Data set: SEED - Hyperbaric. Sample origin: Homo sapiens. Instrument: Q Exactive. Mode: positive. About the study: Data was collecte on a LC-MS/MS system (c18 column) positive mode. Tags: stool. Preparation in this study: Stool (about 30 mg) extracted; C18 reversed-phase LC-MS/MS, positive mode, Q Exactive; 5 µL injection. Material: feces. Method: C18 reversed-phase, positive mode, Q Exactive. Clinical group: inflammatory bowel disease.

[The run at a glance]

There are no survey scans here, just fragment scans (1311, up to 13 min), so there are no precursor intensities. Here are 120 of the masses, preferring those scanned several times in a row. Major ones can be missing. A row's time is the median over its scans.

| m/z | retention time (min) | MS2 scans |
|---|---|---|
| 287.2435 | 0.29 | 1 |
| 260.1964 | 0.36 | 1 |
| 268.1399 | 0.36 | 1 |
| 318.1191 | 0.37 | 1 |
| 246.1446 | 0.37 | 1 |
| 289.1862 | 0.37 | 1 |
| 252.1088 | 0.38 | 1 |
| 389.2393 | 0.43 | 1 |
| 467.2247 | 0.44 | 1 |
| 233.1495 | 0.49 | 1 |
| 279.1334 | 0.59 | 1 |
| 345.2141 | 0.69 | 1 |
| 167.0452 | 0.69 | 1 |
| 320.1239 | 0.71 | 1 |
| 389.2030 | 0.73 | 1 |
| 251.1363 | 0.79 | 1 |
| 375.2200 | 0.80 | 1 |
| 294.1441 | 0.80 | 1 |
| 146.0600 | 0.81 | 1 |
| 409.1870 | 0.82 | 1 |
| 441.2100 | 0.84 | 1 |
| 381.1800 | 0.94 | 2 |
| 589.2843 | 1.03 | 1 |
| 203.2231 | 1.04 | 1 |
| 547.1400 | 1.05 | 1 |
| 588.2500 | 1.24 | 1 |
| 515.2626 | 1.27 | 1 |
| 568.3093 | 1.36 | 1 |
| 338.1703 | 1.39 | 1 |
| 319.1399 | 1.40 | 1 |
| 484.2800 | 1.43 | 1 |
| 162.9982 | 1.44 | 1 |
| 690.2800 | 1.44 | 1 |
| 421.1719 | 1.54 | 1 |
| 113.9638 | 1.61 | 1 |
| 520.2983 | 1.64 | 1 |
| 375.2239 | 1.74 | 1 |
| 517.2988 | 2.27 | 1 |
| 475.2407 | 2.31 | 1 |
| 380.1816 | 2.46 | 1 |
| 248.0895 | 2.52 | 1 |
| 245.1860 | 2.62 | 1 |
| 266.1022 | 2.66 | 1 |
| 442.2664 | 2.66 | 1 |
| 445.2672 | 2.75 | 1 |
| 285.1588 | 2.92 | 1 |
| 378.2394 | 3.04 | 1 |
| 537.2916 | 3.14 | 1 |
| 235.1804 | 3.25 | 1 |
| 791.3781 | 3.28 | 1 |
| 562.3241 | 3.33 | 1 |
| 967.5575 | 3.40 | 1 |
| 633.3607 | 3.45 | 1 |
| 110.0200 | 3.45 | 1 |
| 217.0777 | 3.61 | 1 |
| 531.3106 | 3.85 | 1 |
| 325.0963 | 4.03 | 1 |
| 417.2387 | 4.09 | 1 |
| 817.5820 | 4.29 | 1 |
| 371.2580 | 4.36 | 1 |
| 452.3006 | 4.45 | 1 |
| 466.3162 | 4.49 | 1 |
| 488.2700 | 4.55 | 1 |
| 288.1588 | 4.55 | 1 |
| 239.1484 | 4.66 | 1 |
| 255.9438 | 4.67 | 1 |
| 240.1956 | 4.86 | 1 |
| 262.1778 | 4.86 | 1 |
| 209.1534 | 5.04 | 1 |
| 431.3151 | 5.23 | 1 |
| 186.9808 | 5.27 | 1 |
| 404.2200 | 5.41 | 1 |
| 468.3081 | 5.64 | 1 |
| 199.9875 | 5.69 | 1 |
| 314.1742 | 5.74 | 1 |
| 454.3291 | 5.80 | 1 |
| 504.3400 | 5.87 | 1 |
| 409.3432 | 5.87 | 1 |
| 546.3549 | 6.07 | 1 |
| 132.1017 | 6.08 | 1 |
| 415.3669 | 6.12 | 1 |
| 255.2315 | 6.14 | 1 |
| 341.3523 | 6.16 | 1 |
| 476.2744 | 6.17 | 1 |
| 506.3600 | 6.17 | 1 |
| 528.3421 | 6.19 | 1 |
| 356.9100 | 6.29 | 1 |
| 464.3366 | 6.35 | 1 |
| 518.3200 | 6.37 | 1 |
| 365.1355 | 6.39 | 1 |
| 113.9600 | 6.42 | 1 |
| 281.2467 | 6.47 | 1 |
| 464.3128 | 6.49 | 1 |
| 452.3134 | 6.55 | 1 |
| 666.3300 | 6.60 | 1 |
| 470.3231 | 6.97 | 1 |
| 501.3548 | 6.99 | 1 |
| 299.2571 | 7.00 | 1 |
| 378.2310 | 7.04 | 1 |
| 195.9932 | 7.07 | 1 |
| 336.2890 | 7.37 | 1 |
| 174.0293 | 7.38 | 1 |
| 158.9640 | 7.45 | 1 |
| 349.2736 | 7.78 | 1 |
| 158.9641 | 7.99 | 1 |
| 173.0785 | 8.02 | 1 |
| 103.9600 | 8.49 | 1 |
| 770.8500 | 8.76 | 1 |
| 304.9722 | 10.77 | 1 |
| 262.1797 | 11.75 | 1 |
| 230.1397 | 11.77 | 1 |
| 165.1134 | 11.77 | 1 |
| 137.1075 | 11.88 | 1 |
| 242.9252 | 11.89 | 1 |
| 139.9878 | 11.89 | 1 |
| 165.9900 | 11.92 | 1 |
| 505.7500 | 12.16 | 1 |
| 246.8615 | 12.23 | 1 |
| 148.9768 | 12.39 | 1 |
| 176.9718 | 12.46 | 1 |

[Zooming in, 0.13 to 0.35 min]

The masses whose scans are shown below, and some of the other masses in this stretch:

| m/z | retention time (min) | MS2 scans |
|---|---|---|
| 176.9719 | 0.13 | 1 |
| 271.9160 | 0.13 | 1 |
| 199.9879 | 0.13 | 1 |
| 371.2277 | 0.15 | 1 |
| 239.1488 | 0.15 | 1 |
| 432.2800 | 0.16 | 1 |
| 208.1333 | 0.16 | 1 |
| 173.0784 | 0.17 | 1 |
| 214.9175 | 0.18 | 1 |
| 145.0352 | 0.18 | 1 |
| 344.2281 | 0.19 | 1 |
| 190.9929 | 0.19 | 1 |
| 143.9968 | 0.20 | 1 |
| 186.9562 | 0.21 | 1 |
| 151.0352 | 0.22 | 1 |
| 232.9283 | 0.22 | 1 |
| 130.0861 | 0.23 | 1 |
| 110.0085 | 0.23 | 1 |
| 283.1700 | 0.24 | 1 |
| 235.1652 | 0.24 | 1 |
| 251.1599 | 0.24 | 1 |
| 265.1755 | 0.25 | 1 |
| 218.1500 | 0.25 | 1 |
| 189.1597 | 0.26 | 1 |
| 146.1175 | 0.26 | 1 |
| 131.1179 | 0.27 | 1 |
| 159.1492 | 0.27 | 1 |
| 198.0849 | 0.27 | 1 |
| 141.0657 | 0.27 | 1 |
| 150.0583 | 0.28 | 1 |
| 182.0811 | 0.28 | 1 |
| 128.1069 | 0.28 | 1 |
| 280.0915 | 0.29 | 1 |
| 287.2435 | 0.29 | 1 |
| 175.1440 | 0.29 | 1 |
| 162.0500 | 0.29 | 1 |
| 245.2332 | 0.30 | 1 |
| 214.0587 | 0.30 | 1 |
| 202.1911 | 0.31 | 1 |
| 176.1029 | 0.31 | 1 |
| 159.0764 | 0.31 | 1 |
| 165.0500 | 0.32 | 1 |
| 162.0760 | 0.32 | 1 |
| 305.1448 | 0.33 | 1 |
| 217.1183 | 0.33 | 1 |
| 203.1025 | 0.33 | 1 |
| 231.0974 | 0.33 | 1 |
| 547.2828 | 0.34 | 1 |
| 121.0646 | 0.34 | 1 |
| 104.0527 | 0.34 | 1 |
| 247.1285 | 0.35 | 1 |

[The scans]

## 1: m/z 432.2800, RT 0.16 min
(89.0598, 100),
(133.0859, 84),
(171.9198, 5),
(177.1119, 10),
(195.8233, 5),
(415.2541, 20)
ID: Likely Nonaethylene glycol, OCCOCCOCCOCCOCCOCCOCCOCCOCCO (C18H38O10, [M+NH4]+). Confidence 0.87. Likely class: Organooxygen compounds.
Structure candidates for C18H38O10 [M+NH4]+, most likely first:
  Nonaethylene glycol, OCCOCCOCCOCCOCCOCCOCCOCCOCCO 0.87
  none of these 0.13
Assigned peaks:
  89.0598: C4H9O2+ from *CCOCCO
  133.0859: C6H13O3+ from *CCOCCOCCO
  177.1119: C8H17O4+ from *CCOCCOCCOCCO
  415.2541: C18H39O10+ loss of NH3

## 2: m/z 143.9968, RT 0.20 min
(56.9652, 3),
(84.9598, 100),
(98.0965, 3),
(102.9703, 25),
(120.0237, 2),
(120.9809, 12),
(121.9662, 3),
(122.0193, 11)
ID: Reads as inorganic or metal-containing ion. Confidence 0.80.

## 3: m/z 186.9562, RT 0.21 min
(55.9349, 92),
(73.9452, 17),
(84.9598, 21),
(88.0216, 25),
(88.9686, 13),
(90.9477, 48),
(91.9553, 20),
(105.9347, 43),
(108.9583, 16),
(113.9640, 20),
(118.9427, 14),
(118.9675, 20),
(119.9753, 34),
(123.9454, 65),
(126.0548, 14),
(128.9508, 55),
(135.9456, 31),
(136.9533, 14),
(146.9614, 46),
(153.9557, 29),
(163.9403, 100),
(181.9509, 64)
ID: Reads as inorganic or metal-containing ion. Confidence 0.80.

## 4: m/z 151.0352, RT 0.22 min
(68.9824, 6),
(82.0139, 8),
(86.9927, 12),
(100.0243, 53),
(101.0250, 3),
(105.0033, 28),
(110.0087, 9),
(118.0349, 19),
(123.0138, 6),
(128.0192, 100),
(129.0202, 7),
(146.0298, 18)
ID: Reads as magnesium adduct ion (MgC5H7N2O2+). Confidence 0.79.

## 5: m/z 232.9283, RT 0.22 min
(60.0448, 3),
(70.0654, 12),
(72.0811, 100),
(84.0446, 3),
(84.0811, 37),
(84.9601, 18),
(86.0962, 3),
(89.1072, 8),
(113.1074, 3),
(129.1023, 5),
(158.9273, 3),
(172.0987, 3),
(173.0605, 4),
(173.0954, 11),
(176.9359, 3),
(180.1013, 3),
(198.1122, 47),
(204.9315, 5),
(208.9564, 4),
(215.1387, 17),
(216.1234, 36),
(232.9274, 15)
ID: No annotation.

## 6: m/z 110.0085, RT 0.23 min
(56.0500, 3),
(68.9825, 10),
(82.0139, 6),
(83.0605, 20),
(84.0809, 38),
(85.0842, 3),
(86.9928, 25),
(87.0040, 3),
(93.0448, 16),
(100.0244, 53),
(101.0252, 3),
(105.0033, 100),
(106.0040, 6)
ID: Reads as magnesium adduct ion (MgC3H4NO2+). A better scan would help confirm this. Confidence 0.94.

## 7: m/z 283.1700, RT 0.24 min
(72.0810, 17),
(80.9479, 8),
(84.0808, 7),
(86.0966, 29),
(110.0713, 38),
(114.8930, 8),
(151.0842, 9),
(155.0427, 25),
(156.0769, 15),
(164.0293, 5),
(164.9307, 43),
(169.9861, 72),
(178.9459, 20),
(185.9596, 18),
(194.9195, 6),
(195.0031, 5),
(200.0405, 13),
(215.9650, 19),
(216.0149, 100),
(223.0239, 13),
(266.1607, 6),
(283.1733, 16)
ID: Fragments with one fitting formula: 110.0713 C5H8N3+, 86.0966 C5H12N+, 84.0808 C5H10N+, 72.0810 C4H10N+. Often a marker: 110.0713 (histidine immonium), 86.0966 (leucine or isoleucine immonium); isomers are possible.

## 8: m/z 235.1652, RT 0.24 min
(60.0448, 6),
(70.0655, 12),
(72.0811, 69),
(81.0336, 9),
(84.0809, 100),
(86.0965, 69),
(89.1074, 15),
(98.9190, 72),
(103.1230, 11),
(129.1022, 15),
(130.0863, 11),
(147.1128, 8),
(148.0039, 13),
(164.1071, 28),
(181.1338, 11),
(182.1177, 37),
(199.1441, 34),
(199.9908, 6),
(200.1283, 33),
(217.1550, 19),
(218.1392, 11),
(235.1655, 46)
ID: C10H23N2O4+; most likely C10H22N2O4 as [M+H]+. No structure assigned. Confidence 0.76.
Structure candidates for C10H22N2O4 [M+H]+, most likely first:
  1-(5-aminopentylamino)-3,4,5-trihydroxypentan-2-one, NCCCCCNCC(=O)C(O)C(O)CO 0.16
  NCCCCCNC(=O)CC(O)C(O)CO (in silico) 0.06
  none of these 0.78
Assigned peaks:
  60.0448: C2H6NO+ loss of C8H17NO3
  70.0655: C4H8N+ loss of C6H15NO4
  72.0811: C4H10N+ loss of C6H13NO4
  81.0336: C5H5O+
  84.0809: C5H10N+ loss of C5H13NO4
  86.0965: C5H12N+ loss of C5H11NO4
  89.1074: C4H13N2+ loss of C6H10O4
  103.1230: C5H15N2+ loss of C5H8O4
  129.1022: C6H13N2O+ loss of C4H10O3
  130.0863: C6H12NO2+ loss of C4H11NO2
  147.1128: C6H15N2O2+ loss of C4H8O2
  164.1071: C10H14NO+
  181.1338: C10H17N2O+ loss of 3 H2O
  182.1177: C10H16NO2+ loss of 2 H2O + NH3
  199.1441: C10H19N2O2+ loss of 2 H2O
  200.1283: C10H18NO3+ loss of H2O + NH3
  217.1550: C10H21N2O3+ loss of H2O
  218.1392: C10H20NO4+ loss of NH3
  235.1655: C10H23N2O4+ precursor

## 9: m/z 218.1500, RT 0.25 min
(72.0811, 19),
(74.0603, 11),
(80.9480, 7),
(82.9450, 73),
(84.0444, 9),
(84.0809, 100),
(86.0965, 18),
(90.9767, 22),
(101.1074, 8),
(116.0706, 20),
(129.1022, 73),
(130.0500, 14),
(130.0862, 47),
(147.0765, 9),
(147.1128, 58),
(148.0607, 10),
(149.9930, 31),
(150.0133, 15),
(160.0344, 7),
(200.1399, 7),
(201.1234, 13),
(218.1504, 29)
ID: Ion formula C9H20N3O3+; adduct and structure open. Confidence 0.99.
Assigned peaks:
  72.0811: C4H10N+ loss of C5H10N2O3
  74.0603: C3H8NO+ loss of C6H12N2O2
  84.0444: C4H6NO+ loss of C5H14N2O2
  84.0809: C5H10N+ loss of C4H10N2O3
  86.0965: C5H12N+ loss of C4H8N2O3
  101.1074: C5H13N2+ loss of C4H7NO3
  116.0706: C5H10NO2+ loss of C4H10N2O
  129.1022: C6H13N2O+ loss of C3H7NO2
  130.0500: C5H8NO3+ loss of C4H12N2
  130.0862: C6H12NO2+ loss of C3H8N2O
  147.0765: C5H11N2O3+ loss of C4H9N
  147.1128: C6H15N2O2+ loss of C3H5NO
  200.1399: C9H18N3O2+ loss of H2O
  201.1234: C9H17N2O3+ loss of NH3
  218.1504: C9H20N3O3+ precursor

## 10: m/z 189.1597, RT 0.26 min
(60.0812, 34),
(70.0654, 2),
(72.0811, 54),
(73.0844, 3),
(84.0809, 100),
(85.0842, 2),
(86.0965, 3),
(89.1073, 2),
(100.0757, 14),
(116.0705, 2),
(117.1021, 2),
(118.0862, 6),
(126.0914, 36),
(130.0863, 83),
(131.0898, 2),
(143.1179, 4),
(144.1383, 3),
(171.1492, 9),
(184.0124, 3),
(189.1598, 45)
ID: Ion formula C9H21N2O2+; adduct and structure open. Confidence 1.00. Likely class: Carboxylic acids and derivatives.
Assigned peaks:
  60.0812: C3H10N+ loss of C6H11NO2
  72.0811: C4H10N+ loss of C5H11NO2
  84.0809: C5H10N+ loss of C4H11NO2
  100.0757: C5H10NO+ loss of C4H11NO
  118.0862: C5H12NO2+ loss of C4H9N
  126.0914: C7H12NO+
  130.0863: C6H12NO2+ loss of C3H9N
  171.1492: C9H19N2O+ loss of H2O
  189.1598: C9H21N2O2+ precursor

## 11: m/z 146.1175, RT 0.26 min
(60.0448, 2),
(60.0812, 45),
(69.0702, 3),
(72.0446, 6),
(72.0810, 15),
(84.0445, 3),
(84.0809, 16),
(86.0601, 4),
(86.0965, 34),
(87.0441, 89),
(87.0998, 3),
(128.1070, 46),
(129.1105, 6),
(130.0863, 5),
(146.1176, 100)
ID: Ion formula C7H16NO2+; adduct and structure open. Confidence 1.00.
Assigned peaks:
  60.0812: C3H10N+ loss of C4H6O2
  72.0446: C3H6NO+ loss of C4H10O
  72.0810: C4H10N+ loss of C3H6O2
  84.0809: C5H10N+ loss of C2H6O2
  86.0965: C5H12N+ loss of C2H4O2
  87.0441: C4H7O2+ loss of C3H9N
  128.1070: C7H14NO+ loss of H2O
  130.0863: C6H12NO2+ loss of CH4
  146.1176: C7H16NO2+ precursor

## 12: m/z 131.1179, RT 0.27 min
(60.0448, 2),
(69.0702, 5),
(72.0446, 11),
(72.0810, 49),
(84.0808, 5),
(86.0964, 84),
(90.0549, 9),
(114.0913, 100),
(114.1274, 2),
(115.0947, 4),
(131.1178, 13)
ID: [M+H]+, C6H14N2O, CC(=O)NCCCCN, N-acetylputrescine [level 2].
Assigned peaks:
  60.0448: C2H6NO+ loss of C4H9N
  72.0446: C3H6NO+ loss of C3H9N
  72.0810: C4H10N+ from *CCCCN
  84.0808: C5H10N+ loss of CH5NO
  86.0964: C5H12N+ loss of CH3NO
  114.0913: C6H12NO+ loss of NH3
  131.1178: C6H15N2O+ precursor

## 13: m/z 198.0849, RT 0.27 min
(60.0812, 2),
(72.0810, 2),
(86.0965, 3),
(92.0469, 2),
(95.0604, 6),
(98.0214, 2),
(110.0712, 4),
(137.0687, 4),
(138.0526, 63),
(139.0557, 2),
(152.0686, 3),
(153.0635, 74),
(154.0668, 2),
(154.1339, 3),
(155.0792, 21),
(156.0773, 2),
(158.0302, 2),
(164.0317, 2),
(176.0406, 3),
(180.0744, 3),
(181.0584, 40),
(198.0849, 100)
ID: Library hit: Citrulline; C6H13N3O3; [M+Na]+; NC(=O)NCCCC(N)C(=O)O. Stereochemistry is not determined.
Assigned peaks:
  92.0469: C4H7NNa+ loss of C2H6N2O3
  137.0687: C5H10N2NaO+ loss of CH3NO2
  138.0526: C5H9NNaO2+ loss of CH4N2O
  153.0635: C5H10N2NaO2+ loss of CH3NO
  155.0792: C5H12N2NaO2+ loss of HNCO
  180.0744: C6H11N3NaO2+ loss of H2O
  181.0584: C6H10N2NaO3+ loss of NH3
  198.0849: C6H13N3NaO3+ precursor

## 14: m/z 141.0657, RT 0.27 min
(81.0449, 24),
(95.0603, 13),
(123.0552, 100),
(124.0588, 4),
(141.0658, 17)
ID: Tentatively imidazole propionate, O=C(O)CCc1c[nH]cn1 (C6H8N2O2, [M+H]+). Confidence 0.53.
Structure candidates for C6H8N2O2 [M+H]+, most likely first:
  imidazole propionate, O=C(O)CCc1c[nH]cn1 0.53
  2-(1,2-dihydropyrazin-2-yl)acetic acid, O=C(O)CC1C=NC=CN1 0.05
  none of these 0.42
Assigned peaks:
  81.0449: C4H5N2+ loss of C2H4O2
  95.0603: C5H7N2+ loss of CH2O2
  123.0552: C6H7N2O+ loss of H2O
  141.0658: C6H9N2O2+ precursor

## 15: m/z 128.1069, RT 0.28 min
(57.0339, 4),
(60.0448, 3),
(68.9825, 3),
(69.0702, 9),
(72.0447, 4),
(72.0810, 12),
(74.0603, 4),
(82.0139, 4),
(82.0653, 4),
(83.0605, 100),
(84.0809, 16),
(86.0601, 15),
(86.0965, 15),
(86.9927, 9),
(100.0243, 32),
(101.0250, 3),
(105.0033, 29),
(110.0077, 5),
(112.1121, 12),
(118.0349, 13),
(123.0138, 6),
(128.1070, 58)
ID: Best ion formula, uncertain: C7H14NO+. Some main peaks are unassigned, so the spectrum may be mixed.

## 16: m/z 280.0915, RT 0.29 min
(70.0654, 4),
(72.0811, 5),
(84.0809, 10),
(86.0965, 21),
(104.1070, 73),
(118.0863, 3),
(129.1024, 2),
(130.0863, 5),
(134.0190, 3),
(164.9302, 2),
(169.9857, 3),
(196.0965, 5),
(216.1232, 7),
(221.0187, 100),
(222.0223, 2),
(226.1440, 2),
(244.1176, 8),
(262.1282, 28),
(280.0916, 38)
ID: Tentatively Glycero-3-phosphocholine, C[N+](C)(C)CCOP(=O)([O-])OCC(O)CO (C8H20NO6P, [M+Na]+). Confidence 0.66.
Structure candidates for C8H20NO6P [M+Na]+, most likely first:
  Glycero-3-phosphocholine, C[N+](C)(C)CCOP(=O)([O-])OCC(O)CO 0.66
  beta-glycerylphosphocholine, C[N+](C)(C)CCOP(=O)([O-])OC(CO)CO 0.08
  none of these 0.26
Assigned peaks:
  72.0811: C4H10N+
  84.0809: C5H10N+
  86.0965: C5H12N+ loss of C3H8NaO6P
  104.1070: C5H14NO+ loss of C3H6NaO5P
  130.0863: C6H12NO2+
  221.0187: C5H11NaO6P+ loss of C3H9N
  280.0916: C8H20NNaO6P+ precursor

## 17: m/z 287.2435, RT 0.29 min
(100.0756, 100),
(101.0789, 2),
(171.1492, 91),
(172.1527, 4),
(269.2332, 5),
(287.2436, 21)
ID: Likely N1,N12-Diacetylspermine, CC(=O)NCCCNCCCCNCCCNC(C)=O (C14H30N4O2, [M+H]+). Confidence 0.73. Likely class: Carboximidic acids and derivatives.
Structure candidates for C14H30N4O2 [M+H]+, most likely first:
  N1,N12-Diacetylspermine, CC(=O)NCCCNCCCCNCCCNC(C)=O 0.73
  none of these 0.27
Assigned peaks:
  100.0756: C5H10NO+ from *CCCNC(C)=O
  171.1492: C9H19N2O+ from *CCCCNCCCNC(C)=O
  269.2332: C14H29N4O+ loss of H2O
  287.2436: C14H31N4O2+ precursor

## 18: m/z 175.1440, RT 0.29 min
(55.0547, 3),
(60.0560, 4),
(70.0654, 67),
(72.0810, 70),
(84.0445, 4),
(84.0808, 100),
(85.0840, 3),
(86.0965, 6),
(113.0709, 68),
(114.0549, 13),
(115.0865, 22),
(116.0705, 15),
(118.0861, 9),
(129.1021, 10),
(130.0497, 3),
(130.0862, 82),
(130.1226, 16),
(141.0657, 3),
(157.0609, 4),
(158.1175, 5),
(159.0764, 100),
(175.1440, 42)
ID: Ion formula C8H19N2O2+; adduct and structure open. Confidence 0.99.
Assigned peaks:
  70.0654: C4H8N+ loss of C4H11NO2
  72.0810: C4H10N+ loss of C4H9NO2
  84.0808: C5H10N+ loss of C3H9NO2
  86.0965: C5H12N+ loss of C3H7NO2
  113.0709: C5H9N2O+
  115.0865: C5H11N2O+ loss of C3H8O
  116.0705: C5H10NO2+ loss of C3H9N
  118.0861: C5H12NO2+ loss of C3H7N
  129.1021: C6H13N2O+ loss of C2H6O
  130.0862: C6H12NO2+ loss of C2H7N
  130.1226: C7H16NO+ loss of CH3NO
  158.1175: C8H16NO2+ loss of NH3
  175.1440: C8H19N2O2+ precursor

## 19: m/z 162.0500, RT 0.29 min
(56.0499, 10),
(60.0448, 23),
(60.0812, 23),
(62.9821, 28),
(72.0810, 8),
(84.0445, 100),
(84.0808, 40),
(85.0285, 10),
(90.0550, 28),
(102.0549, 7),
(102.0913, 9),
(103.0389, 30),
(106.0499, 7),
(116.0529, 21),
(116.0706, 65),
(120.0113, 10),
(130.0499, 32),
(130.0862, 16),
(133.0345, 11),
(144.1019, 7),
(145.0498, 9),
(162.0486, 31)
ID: Fragments with one fitting formula: 106.0499 C3H8NO3+, 90.0550 C3H8NO2+, 84.0445 C4H6NO+, 60.0448 C2H6NO+. Often a marker: 84.0445 (glutamate or glutamine fragment); isomers are possible.

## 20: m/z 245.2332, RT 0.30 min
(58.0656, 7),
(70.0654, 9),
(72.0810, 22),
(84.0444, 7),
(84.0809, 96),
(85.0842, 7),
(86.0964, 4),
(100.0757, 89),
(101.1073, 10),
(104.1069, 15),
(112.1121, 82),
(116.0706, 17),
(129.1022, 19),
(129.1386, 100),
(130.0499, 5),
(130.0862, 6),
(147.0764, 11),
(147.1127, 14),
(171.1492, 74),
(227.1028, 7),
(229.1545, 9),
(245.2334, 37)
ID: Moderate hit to N1-acetylspermine, CC(O)=NCCCNCCCCNCCCN; C12H28N4O as [M+H]+. The formula is firmer than the structure.
Assigned peaks:
  58.0656: C3H8N+ loss of C9H21N3O
  70.0654: C4H8N+ loss of C8H21N3O
  72.0810: C4H10N+ loss of C8H19N3O
  84.0809: C5H10N+ loss of C7H19N3O
  100.0757: C5H10NO+ loss of C7H19N3
  112.1121: C7H14N+ loss of C5H15N3O
  129.1386: C7H17N2+ loss of C5H12N2O
  171.1492: C9H19N2O+ loss of C3H10N2
  245.2334: C12H29N4O+ precursor

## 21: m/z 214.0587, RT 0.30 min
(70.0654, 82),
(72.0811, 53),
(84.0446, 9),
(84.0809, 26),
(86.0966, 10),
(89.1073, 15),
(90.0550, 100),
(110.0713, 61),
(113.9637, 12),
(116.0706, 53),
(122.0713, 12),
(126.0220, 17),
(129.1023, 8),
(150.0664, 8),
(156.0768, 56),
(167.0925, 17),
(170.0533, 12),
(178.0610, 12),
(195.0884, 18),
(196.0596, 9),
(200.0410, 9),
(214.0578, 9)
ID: Elutes with scan 13, and together they fit one molecule, C6H13N3O3, as [M+Na]+ there and [M+K]+ here. Likely Citrulline, NC(=O)NCCCC(N)C(=O)O (C6H13N3O3, [M+K]+). This ion alone may not settle the call. Confidence 0.81.
Assigned peaks:
  70.0654: C4H8N+ loss of C2H5KN2O3
  72.0811: C4H10N+ loss of C2H3KN2O3
  84.0446: C4H6NO+ loss of C2H7KN2O2
  84.0809: C5H10N+ loss of CH3KN2O3
  86.0966: C5H12N+ loss of CHKN2O3
  89.1073: C4H13N2+ loss of C2KNO3
  90.0550: C3H8NO2+ loss of C3H5KN2O
  110.0713: C5H8N3+
  116.0706: C5H10NO2+ from *CCCC(N)C(=O)O
  122.0713: C6H8N3+
  129.1023: C6H13N2O+ loss of KNO2
  156.0768: C6H10N3O2+
  214.0578: C6H13KN3O3+ precursor

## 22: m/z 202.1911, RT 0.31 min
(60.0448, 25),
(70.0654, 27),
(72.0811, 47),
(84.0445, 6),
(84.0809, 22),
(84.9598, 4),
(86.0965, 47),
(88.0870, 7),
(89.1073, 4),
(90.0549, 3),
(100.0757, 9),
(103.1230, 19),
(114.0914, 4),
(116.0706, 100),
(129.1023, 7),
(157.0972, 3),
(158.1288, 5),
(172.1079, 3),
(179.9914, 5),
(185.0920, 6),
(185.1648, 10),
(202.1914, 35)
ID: C10H24N3O+; most likely C10H23N3O as [M+H]+. No structure assigned. Confidence 0.95.
Assigned peaks:
  60.0448: C2H6NO+ loss of C8H18N2
  70.0654: C4H8N+ loss of C6H16N2O
  72.0811: C4H10N+ loss of C6H14N2O
  84.0445: C4H6NO+
  84.0809: C5H10N+ loss of C5H14N2O
  86.0965: C5H12N+ loss of C5H12N2O
  88.0870: C3H10N3+ loss of C7H14O
  89.1073: C4H13N2+ loss of C6H11NO
  100.0757: C5H10NO+ loss of C5H14N2
  103.1230: C5H15N2+ loss of C5H9NO
  129.1023: C6H13N2O+ loss of C4H11N
  158.1288: C7H16N3O+ loss of C3H8
  185.1648: C10H21N2O+ loss of NH3
  202.1914: C10H24N3O+ precursor

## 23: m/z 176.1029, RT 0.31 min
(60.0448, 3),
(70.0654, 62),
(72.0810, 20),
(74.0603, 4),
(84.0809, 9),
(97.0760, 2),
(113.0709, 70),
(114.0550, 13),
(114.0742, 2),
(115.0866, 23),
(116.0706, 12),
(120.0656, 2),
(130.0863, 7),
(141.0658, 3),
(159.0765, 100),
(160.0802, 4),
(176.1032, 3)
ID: Comes out with scan 13, and together they fit one molecule, C6H13N3O3, as [M+Na]+ there and [M+H]+ here. [M+H]+, C6H13N3O3, C(CNC(N)=O)CC(N)C(=O)O, Citrulline [level 2].
Assigned peaks:
  70.0654: C4H8N+ loss of C2H6N2O3
  97.0760: C5H9N2+ loss of CH5NO3
  113.0709: C5H9N2O+ loss of CH5NO2
  114.0550: C5H8NO2+ loss of CH6N2O
  115.0866: C5H11N2O+ loss of CH3NO2
  116.0706: C5H10NO2+ from *CCCC(N)C(=O)O
  141.0658: C6H9N2O2+ loss of H2O + NH3
  159.0765: C6H11N2O3+ loss of NH3
  176.1032: C6H14N3O3+ precursor

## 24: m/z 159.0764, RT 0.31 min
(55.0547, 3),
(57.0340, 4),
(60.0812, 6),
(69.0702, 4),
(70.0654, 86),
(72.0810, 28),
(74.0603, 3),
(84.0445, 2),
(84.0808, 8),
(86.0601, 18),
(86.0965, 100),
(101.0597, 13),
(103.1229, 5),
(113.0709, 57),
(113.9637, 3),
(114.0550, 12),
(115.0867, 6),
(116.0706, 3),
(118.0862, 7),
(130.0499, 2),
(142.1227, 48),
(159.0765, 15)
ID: Ion formula C6H11N2O3+; adduct and structure open. A better scan would help confirm this. Confidence 0.98.
Assigned peaks:
  60.0812: C3H10N+ loss of C3HNO3
  70.0654: C4H8N+ loss of C2H3NO3
  72.0810: C4H10N+ loss of C2HNO3
  84.0808: C5H10N+ loss of CHNO3
  86.0601: C4H8NO+ loss of C2H3NO2
  101.0597: C5H9O2+ loss of CH2N2O
  113.0709: C5H9N2O+ loss of CH2O2
  114.0550: C5H8NO2+ loss of CH3NO
  115.0867: C5H11N2O+ loss of CO2
  159.0765: C6H11N2O3+ precursor

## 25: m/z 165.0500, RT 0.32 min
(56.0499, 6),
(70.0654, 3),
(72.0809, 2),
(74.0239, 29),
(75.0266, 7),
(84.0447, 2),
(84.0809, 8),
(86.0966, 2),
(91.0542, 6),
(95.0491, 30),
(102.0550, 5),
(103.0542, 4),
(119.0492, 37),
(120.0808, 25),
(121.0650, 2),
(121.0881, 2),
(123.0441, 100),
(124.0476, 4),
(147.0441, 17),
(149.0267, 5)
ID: Fragments with one fitting formula: 102.0550 C4H8NO2+, 91.0542 C7H7+, 74.0239 C2H4NO2+.

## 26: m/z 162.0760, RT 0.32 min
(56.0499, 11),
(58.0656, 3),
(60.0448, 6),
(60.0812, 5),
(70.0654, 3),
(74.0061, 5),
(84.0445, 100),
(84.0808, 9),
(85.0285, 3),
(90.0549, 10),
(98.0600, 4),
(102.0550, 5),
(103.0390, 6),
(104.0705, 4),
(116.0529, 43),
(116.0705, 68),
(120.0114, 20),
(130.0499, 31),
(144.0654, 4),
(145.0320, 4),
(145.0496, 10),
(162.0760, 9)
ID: Ion formula C6H12NO4+; adduct and structure open. Confidence 1.00. Likely class: Carboxylic acids and derivatives. May be an in-source fragment.
Assigned peaks:
  56.0499: C3H6N+ loss of C3H6O4
  60.0448: C2H6NO+ loss of C4H6O3
  60.0812: C3H10N+ loss of C3H2O4
  84.0445: C4H6NO+ loss of C2H6O3
  84.0808: C5H10N+ loss of CH2O4
  90.0549: C3H8NO2+ loss of C3H4O2
  102.0550: C4H8NO2+ loss of C2H4O2
  103.0390: C4H7O3+ loss of C2H5NO
  116.0705: C5H10NO2+ loss of CH2O2
  130.0499: C5H8NO3+ loss of CH4O
  145.0496: C6H9O4+ loss of NH3
  162.0760: C6H12NO4+ precursor

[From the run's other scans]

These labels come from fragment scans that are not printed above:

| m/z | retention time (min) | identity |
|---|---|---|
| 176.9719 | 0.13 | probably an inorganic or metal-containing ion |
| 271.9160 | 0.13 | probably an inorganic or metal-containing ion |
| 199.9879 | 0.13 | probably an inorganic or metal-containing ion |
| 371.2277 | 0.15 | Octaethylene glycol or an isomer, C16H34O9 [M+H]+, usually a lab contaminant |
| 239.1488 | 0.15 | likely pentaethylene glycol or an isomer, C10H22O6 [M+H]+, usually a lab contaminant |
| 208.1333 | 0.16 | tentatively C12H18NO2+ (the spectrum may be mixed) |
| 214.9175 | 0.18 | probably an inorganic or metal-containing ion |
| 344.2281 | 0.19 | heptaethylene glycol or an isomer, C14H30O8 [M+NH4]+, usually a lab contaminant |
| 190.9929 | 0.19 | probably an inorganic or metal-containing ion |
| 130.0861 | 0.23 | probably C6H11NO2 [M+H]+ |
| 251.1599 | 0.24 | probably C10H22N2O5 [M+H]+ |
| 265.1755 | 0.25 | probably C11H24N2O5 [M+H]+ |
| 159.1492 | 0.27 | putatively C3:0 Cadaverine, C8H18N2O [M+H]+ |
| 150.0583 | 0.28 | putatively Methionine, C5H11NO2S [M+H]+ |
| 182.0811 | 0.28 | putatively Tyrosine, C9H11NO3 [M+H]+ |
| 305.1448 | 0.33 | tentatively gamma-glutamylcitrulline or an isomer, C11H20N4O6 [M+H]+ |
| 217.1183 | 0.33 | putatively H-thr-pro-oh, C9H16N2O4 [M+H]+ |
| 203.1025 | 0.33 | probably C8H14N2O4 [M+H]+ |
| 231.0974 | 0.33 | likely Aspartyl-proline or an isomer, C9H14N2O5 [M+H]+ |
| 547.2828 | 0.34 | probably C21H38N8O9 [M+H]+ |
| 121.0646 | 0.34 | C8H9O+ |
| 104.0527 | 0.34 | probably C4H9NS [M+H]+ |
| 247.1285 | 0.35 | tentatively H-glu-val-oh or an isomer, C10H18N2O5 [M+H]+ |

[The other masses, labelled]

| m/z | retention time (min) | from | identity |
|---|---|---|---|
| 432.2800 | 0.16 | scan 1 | likely Nonaethylene glycol, C18H38O10 [M+NH4]+, usually a lab contaminant |
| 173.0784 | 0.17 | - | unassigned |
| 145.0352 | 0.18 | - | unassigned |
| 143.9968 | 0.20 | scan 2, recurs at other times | probably an inorganic or metal-containing ion (perhaps background, or a peak's tail) |
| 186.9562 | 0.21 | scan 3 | probably an inorganic or metal-containing ion |
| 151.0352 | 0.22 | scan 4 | probably a magnesium adduct ion |
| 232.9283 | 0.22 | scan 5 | unassigned |
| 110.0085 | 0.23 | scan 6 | probably a magnesium adduct ion |
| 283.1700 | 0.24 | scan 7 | unassigned |
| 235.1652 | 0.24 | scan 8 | probably C10H22N2O4 [M+H]+ |
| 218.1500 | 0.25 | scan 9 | C9H20N3O3+ |
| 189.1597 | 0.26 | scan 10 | C9H21N2O2+ |
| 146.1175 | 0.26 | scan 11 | C7H16NO2+ |
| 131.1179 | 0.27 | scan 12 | putatively N-acetylputrescine, C6H14N2O [M+H]+ |
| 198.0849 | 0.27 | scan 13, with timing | probably [M+Na]+ of the molecule that gives 176.1029 (putatively Citrulline) |
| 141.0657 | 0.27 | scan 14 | tentatively imidazole propionate, C6H8N2O2 [M+H]+ |
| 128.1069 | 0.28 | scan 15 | tentatively C7H14NO+ (the spectrum may be mixed) |
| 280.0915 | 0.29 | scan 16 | tentatively Glycero-3-phosphocholine, C8H20NO6P [M+Na]+ |
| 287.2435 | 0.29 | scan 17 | likely N1,N12-Diacetylspermine, C14H30N4O2 [M+H]+ |
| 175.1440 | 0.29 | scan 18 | C8H19N2O2+ |
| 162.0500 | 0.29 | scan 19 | unassigned |
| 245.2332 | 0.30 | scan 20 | tentatively N1-acetylspermine or an isomer, C12H28N4O [M+H]+ |
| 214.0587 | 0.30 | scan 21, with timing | probably [M+K]+ of the molecule that gives 176.1029 (putatively Citrulline) |
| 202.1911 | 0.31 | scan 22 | probably C10H23N3O [M+H]+ |
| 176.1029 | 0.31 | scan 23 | putatively Citrulline, C6H13N3O3 [M+H]+ |
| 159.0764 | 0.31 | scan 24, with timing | probably [M+H-NH3]+ of the molecule that gives 176.1029 (putatively Citrulline) |
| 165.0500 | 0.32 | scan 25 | unassigned |
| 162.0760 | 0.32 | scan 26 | C6H12NO4+ |

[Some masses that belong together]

- At 0.31 min, 4 masses probably come from one molecule, putatively Citrulline (C6H13N3O3): 176.1029 [M+H]+, 198.0849 [M+Na]+, 214.0587 [M+K]+ and 159.0764 [M+H-NH3]+.